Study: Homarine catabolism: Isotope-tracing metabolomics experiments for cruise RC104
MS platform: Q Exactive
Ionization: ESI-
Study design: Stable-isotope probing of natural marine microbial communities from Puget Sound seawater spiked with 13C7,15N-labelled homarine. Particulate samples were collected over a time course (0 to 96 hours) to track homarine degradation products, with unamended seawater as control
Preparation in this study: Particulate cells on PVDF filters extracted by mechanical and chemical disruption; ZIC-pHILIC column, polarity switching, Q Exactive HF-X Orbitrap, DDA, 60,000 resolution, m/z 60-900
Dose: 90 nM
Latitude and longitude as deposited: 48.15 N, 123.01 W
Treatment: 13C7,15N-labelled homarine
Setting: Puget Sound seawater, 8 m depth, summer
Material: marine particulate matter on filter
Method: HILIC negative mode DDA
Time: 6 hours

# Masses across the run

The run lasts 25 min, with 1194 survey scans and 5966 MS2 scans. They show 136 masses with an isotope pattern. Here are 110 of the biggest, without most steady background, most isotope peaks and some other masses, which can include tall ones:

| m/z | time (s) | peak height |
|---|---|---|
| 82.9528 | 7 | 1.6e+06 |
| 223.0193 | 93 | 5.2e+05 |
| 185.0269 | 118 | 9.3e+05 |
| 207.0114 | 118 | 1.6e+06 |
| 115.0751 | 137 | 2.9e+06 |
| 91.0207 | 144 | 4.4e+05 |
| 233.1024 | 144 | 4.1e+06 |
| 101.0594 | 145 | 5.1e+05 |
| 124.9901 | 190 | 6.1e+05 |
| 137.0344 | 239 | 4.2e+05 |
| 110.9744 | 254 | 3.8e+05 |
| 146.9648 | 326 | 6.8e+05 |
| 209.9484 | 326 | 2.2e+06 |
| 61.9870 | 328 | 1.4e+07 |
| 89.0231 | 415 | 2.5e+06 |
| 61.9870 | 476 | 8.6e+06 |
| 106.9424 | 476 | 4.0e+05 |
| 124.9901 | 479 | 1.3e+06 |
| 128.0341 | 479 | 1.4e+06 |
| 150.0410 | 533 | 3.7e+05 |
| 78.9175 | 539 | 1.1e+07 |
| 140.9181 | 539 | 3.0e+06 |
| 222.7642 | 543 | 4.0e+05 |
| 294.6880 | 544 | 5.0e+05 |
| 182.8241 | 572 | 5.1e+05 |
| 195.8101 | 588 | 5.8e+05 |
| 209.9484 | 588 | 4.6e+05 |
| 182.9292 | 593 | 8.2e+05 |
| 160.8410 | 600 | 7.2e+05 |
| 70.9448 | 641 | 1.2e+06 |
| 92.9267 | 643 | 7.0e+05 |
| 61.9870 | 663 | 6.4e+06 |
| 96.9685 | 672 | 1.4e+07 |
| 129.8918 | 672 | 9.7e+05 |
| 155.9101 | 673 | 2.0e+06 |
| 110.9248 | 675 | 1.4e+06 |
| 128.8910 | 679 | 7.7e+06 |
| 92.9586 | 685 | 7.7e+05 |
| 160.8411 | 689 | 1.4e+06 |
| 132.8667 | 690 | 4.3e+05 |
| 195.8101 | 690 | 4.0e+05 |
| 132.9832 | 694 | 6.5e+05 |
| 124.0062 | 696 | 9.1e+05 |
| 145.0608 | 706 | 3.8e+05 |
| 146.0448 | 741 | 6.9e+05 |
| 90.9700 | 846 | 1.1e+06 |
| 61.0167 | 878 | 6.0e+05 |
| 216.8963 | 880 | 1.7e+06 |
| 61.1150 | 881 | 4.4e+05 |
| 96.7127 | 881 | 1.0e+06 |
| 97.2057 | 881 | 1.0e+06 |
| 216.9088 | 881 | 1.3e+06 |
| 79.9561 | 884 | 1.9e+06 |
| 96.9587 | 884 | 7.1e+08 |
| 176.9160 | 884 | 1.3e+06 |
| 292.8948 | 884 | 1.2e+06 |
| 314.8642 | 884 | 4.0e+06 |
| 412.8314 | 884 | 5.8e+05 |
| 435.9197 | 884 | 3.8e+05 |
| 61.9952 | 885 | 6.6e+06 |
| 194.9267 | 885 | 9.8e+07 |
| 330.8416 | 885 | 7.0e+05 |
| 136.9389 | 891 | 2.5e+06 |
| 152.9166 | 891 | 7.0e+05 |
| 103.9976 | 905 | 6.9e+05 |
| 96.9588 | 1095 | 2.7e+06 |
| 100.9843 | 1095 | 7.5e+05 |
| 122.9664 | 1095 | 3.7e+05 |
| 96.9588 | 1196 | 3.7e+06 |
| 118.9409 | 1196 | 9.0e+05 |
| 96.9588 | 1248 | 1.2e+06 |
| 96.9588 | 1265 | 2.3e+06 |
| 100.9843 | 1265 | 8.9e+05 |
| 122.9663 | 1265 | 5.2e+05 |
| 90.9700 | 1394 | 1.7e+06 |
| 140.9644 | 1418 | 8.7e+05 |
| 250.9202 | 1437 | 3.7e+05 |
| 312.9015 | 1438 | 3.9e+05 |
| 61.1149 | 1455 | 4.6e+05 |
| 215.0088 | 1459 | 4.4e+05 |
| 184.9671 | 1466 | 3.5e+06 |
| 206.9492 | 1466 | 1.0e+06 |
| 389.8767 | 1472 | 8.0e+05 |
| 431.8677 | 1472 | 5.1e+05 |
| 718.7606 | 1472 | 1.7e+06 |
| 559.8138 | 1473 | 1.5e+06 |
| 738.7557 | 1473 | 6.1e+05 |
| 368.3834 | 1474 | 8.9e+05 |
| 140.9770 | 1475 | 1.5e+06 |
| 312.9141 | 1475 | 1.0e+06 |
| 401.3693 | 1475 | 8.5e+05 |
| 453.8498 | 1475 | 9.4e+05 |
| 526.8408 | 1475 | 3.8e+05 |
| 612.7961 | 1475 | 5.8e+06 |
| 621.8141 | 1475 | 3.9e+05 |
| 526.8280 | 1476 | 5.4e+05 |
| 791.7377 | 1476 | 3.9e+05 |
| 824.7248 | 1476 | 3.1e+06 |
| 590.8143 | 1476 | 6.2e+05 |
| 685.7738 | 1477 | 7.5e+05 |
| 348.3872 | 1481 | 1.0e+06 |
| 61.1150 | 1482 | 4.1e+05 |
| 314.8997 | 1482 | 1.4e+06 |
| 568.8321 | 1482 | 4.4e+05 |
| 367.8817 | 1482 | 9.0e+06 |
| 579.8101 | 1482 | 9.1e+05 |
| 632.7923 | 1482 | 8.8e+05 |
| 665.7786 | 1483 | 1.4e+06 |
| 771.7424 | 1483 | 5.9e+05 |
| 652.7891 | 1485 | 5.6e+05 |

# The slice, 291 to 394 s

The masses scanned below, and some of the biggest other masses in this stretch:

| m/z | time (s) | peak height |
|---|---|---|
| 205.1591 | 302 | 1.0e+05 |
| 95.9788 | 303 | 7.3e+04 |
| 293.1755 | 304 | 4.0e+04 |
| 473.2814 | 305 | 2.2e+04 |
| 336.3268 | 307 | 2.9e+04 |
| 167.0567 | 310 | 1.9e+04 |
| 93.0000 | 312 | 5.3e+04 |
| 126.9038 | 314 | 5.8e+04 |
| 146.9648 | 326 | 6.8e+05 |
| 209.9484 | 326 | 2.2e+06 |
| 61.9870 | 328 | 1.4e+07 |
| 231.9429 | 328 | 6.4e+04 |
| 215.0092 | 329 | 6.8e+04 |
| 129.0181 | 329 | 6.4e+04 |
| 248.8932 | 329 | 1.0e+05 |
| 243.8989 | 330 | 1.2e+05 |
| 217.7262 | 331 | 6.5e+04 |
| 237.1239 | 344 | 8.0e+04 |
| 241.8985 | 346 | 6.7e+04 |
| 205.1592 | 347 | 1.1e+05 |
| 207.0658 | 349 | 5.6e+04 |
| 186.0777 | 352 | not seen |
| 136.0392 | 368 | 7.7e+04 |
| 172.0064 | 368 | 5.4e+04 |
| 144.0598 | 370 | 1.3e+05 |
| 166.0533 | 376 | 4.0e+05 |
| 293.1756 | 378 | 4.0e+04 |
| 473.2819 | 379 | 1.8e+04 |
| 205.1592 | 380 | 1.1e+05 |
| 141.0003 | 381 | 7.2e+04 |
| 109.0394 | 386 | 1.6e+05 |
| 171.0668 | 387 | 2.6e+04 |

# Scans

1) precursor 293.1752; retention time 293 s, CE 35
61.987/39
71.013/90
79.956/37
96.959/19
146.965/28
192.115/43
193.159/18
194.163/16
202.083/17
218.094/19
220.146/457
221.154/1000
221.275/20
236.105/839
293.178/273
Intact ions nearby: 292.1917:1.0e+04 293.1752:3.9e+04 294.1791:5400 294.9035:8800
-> Composition C17H25O4-; not identified further. This scan alone may not settle the call.

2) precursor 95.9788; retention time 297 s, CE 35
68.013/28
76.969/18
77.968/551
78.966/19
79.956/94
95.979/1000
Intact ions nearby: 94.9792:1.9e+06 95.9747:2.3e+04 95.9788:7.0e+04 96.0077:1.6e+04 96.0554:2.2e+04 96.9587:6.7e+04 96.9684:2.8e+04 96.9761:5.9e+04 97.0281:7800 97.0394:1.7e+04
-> Likely inorganic or metal-containing ion. Confidence 0.80. The spectrum may be mixed.

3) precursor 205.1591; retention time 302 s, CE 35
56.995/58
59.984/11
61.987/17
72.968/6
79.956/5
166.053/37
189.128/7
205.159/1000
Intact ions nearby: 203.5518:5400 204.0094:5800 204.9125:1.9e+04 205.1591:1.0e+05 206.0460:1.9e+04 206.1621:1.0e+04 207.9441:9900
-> Ion formula probably C14H21O-. This scan alone may not settle the call.

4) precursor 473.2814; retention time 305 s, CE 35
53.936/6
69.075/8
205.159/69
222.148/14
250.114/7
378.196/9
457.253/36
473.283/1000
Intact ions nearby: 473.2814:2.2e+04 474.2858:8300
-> Ion formula probably C28H42O4P-. This scan alone may not settle the call.

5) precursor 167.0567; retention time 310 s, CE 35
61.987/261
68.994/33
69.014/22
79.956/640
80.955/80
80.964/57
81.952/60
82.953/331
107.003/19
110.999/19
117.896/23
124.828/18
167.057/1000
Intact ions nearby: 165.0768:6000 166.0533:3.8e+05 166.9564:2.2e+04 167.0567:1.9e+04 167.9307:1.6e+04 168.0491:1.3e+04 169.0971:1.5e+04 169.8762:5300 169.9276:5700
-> Likely inorganic or metal-containing ion. Confidence 0.80. The spectrum may be mixed.

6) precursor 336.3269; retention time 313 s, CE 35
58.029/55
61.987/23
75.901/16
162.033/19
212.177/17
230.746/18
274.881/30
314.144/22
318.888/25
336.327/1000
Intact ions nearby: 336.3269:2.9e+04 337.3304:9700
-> Ion formula probably C22H42NO-. This scan alone may not settle the call.

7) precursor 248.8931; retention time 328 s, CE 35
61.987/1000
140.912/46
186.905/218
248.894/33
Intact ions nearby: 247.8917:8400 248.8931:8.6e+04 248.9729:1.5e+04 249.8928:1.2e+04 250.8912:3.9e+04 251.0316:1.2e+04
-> Likely inorganic or metal-containing ion. Confidence 0.80.

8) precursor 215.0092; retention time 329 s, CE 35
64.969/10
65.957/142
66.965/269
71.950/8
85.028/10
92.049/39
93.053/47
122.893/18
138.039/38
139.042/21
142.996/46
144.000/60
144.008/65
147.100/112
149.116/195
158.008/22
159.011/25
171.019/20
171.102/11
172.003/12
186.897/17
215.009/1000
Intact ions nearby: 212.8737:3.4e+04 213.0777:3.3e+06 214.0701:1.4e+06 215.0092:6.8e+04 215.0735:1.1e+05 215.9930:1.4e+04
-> Ion formula probably C10H3N2O4-. The call may need more than this one scan. The spectrum may be mixed.

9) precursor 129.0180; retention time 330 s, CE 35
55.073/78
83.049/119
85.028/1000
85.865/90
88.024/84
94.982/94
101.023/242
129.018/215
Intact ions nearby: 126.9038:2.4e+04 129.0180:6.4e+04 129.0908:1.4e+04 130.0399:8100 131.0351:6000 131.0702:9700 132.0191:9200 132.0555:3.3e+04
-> Precursor loses CO to 101.023, CO2 to 85.028. No confident formula. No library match.

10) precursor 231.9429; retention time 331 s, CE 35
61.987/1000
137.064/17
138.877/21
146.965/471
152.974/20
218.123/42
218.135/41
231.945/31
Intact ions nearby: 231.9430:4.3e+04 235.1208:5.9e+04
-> Likely inorganic or metal-containing ion. Confidence 0.65.

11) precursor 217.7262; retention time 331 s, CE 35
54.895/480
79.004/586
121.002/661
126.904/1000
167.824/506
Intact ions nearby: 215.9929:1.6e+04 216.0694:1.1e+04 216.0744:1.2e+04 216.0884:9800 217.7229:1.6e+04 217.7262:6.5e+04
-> Likely inorganic or metal-containing ion. Confidence 0.65.

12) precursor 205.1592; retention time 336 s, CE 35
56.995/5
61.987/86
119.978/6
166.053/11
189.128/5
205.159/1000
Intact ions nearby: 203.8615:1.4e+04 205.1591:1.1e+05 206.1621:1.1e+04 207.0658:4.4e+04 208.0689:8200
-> Ion formula probably C14H21O-.

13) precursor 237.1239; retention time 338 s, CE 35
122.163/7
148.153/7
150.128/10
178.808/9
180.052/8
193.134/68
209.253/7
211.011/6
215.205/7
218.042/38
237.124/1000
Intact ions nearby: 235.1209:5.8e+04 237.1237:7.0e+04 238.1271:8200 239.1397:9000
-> Composition C12H17N2O3-; not identified further. This scan alone may not settle the call.

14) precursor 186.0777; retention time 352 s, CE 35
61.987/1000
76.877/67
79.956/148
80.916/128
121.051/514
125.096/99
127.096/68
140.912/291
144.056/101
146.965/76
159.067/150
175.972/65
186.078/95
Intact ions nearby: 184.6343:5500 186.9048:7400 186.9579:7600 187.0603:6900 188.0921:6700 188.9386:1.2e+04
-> Ion formula probably C9H8N5-. The call may need more than this one scan. Some main peaks are unassigned, so the spectrum may be mixed.

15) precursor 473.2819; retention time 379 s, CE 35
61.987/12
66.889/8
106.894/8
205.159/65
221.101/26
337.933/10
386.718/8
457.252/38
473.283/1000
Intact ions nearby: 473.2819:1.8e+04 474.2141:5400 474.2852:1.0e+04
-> Composition C28H42O4P-; not identified further. This scan alone may not settle the call.

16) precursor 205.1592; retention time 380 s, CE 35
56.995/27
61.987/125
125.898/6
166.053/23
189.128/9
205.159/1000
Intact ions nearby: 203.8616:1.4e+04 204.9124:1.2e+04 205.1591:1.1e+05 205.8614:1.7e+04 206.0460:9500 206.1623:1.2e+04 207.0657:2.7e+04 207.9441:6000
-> Ion formula probably C14H21O-.

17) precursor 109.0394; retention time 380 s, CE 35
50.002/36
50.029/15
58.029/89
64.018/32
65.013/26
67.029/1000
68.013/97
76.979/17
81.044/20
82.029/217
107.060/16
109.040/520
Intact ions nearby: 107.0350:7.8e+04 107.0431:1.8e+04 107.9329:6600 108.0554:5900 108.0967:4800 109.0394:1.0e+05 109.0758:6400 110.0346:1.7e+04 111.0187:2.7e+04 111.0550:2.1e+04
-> Precursor loses HCN to 82.029, C2H2O to 67.029. No confident formula. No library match.

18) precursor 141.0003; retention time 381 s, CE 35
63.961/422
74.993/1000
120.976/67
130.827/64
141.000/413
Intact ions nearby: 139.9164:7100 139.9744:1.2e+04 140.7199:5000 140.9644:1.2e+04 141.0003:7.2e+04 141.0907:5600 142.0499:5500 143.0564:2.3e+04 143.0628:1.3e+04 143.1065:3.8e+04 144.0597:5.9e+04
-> Likely inorganic or metal-containing ion. This scan alone may not settle the call. Confidence 0.78.

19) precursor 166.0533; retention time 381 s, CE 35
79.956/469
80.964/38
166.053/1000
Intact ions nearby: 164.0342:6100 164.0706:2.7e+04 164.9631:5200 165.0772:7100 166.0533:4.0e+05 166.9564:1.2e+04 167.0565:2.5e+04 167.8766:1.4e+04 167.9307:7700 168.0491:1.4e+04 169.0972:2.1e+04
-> Likely inorganic or metal-containing ion. This scan alone may not settle the call. Confidence 0.78.

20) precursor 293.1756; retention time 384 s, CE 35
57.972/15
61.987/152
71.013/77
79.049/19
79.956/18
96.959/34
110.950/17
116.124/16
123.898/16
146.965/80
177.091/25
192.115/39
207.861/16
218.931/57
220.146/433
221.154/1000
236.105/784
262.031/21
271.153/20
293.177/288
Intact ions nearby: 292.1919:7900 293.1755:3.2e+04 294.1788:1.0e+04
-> Composition C17H25O4-; not identified further. This scan alone may not settle the call.

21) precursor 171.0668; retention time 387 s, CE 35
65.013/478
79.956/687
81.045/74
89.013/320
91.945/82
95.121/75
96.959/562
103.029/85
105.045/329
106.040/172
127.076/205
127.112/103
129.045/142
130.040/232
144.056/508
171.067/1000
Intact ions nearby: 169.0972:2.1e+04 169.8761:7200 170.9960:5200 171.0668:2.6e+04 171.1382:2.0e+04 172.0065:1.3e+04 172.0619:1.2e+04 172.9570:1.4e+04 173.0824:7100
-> Composition C9H7N4-; not identified further. May be an in-source fragment.

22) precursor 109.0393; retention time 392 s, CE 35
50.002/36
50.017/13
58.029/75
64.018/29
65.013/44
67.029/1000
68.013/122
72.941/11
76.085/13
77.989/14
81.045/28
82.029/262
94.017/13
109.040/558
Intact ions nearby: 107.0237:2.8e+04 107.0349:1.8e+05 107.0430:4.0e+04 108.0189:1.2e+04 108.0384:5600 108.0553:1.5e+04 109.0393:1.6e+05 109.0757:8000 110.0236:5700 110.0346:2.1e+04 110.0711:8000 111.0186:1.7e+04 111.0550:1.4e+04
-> Precursor loses HCN to 82.029, C2H2O to 67.029. No confident formula. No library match.

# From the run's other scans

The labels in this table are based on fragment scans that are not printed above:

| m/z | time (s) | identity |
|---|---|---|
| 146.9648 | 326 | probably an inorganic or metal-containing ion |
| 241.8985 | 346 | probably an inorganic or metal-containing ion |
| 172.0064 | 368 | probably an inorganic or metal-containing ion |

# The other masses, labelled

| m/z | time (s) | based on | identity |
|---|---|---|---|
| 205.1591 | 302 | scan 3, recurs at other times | tentatively C14H21O- (perhaps background, or a peak's tail) |
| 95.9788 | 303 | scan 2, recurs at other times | probably an inorganic or metal-containing ion (perhaps background, or a peak's tail) |
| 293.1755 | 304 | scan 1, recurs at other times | probably C17H25O4- (perhaps background, or a peak's tail) |
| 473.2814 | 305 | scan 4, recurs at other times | tentatively C28H42O4P- (perhaps background, or a peak's tail) |
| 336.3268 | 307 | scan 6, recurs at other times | tentatively C22H42NO- (perhaps background, or a peak's tail) |
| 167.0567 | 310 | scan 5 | probably an inorganic or metal-containing ion |
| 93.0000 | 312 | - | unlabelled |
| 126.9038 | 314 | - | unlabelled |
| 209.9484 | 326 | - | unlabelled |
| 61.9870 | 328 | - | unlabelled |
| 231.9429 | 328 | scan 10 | probably an inorganic or metal-containing ion |
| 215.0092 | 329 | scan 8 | tentatively C10H3N2O4- (the spectrum may be mixed) |
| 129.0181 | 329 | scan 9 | unlabelled |
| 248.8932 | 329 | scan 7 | probably an inorganic or metal-containing ion |
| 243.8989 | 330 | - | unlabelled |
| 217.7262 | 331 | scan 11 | probably an inorganic or metal-containing ion |
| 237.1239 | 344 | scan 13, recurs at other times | probably C12H17N2O3- (perhaps background, or a peak's tail) |
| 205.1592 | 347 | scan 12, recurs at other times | tentatively C14H21O- (perhaps background, or a peak's tail) |
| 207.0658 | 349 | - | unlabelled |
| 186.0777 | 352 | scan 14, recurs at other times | tentatively C9H8N5- (the spectrum may be mixed) (not in the survey scan, so doubtful) (perhaps background, or a peak's tail) |
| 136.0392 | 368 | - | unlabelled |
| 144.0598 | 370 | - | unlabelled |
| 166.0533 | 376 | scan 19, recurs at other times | probably an inorganic or metal-containing ion (perhaps background, or a peak's tail) |
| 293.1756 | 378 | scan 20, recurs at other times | probably C17H25O4- (perhaps background, or a peak's tail) |
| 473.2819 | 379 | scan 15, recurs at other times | probably C28H42O4P- (perhaps background, or a peak's tail) |
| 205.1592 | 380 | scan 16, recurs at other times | tentatively C14H21O- (perhaps background, or a peak's tail) |
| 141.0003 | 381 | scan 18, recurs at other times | probably an inorganic or metal-containing ion (perhaps background, or a peak's tail) |
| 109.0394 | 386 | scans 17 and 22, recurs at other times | unlabelled (perhaps background, or a peak's tail) |
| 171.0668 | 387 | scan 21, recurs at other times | probably C9H7N4- (perhaps background, or a peak's tail) |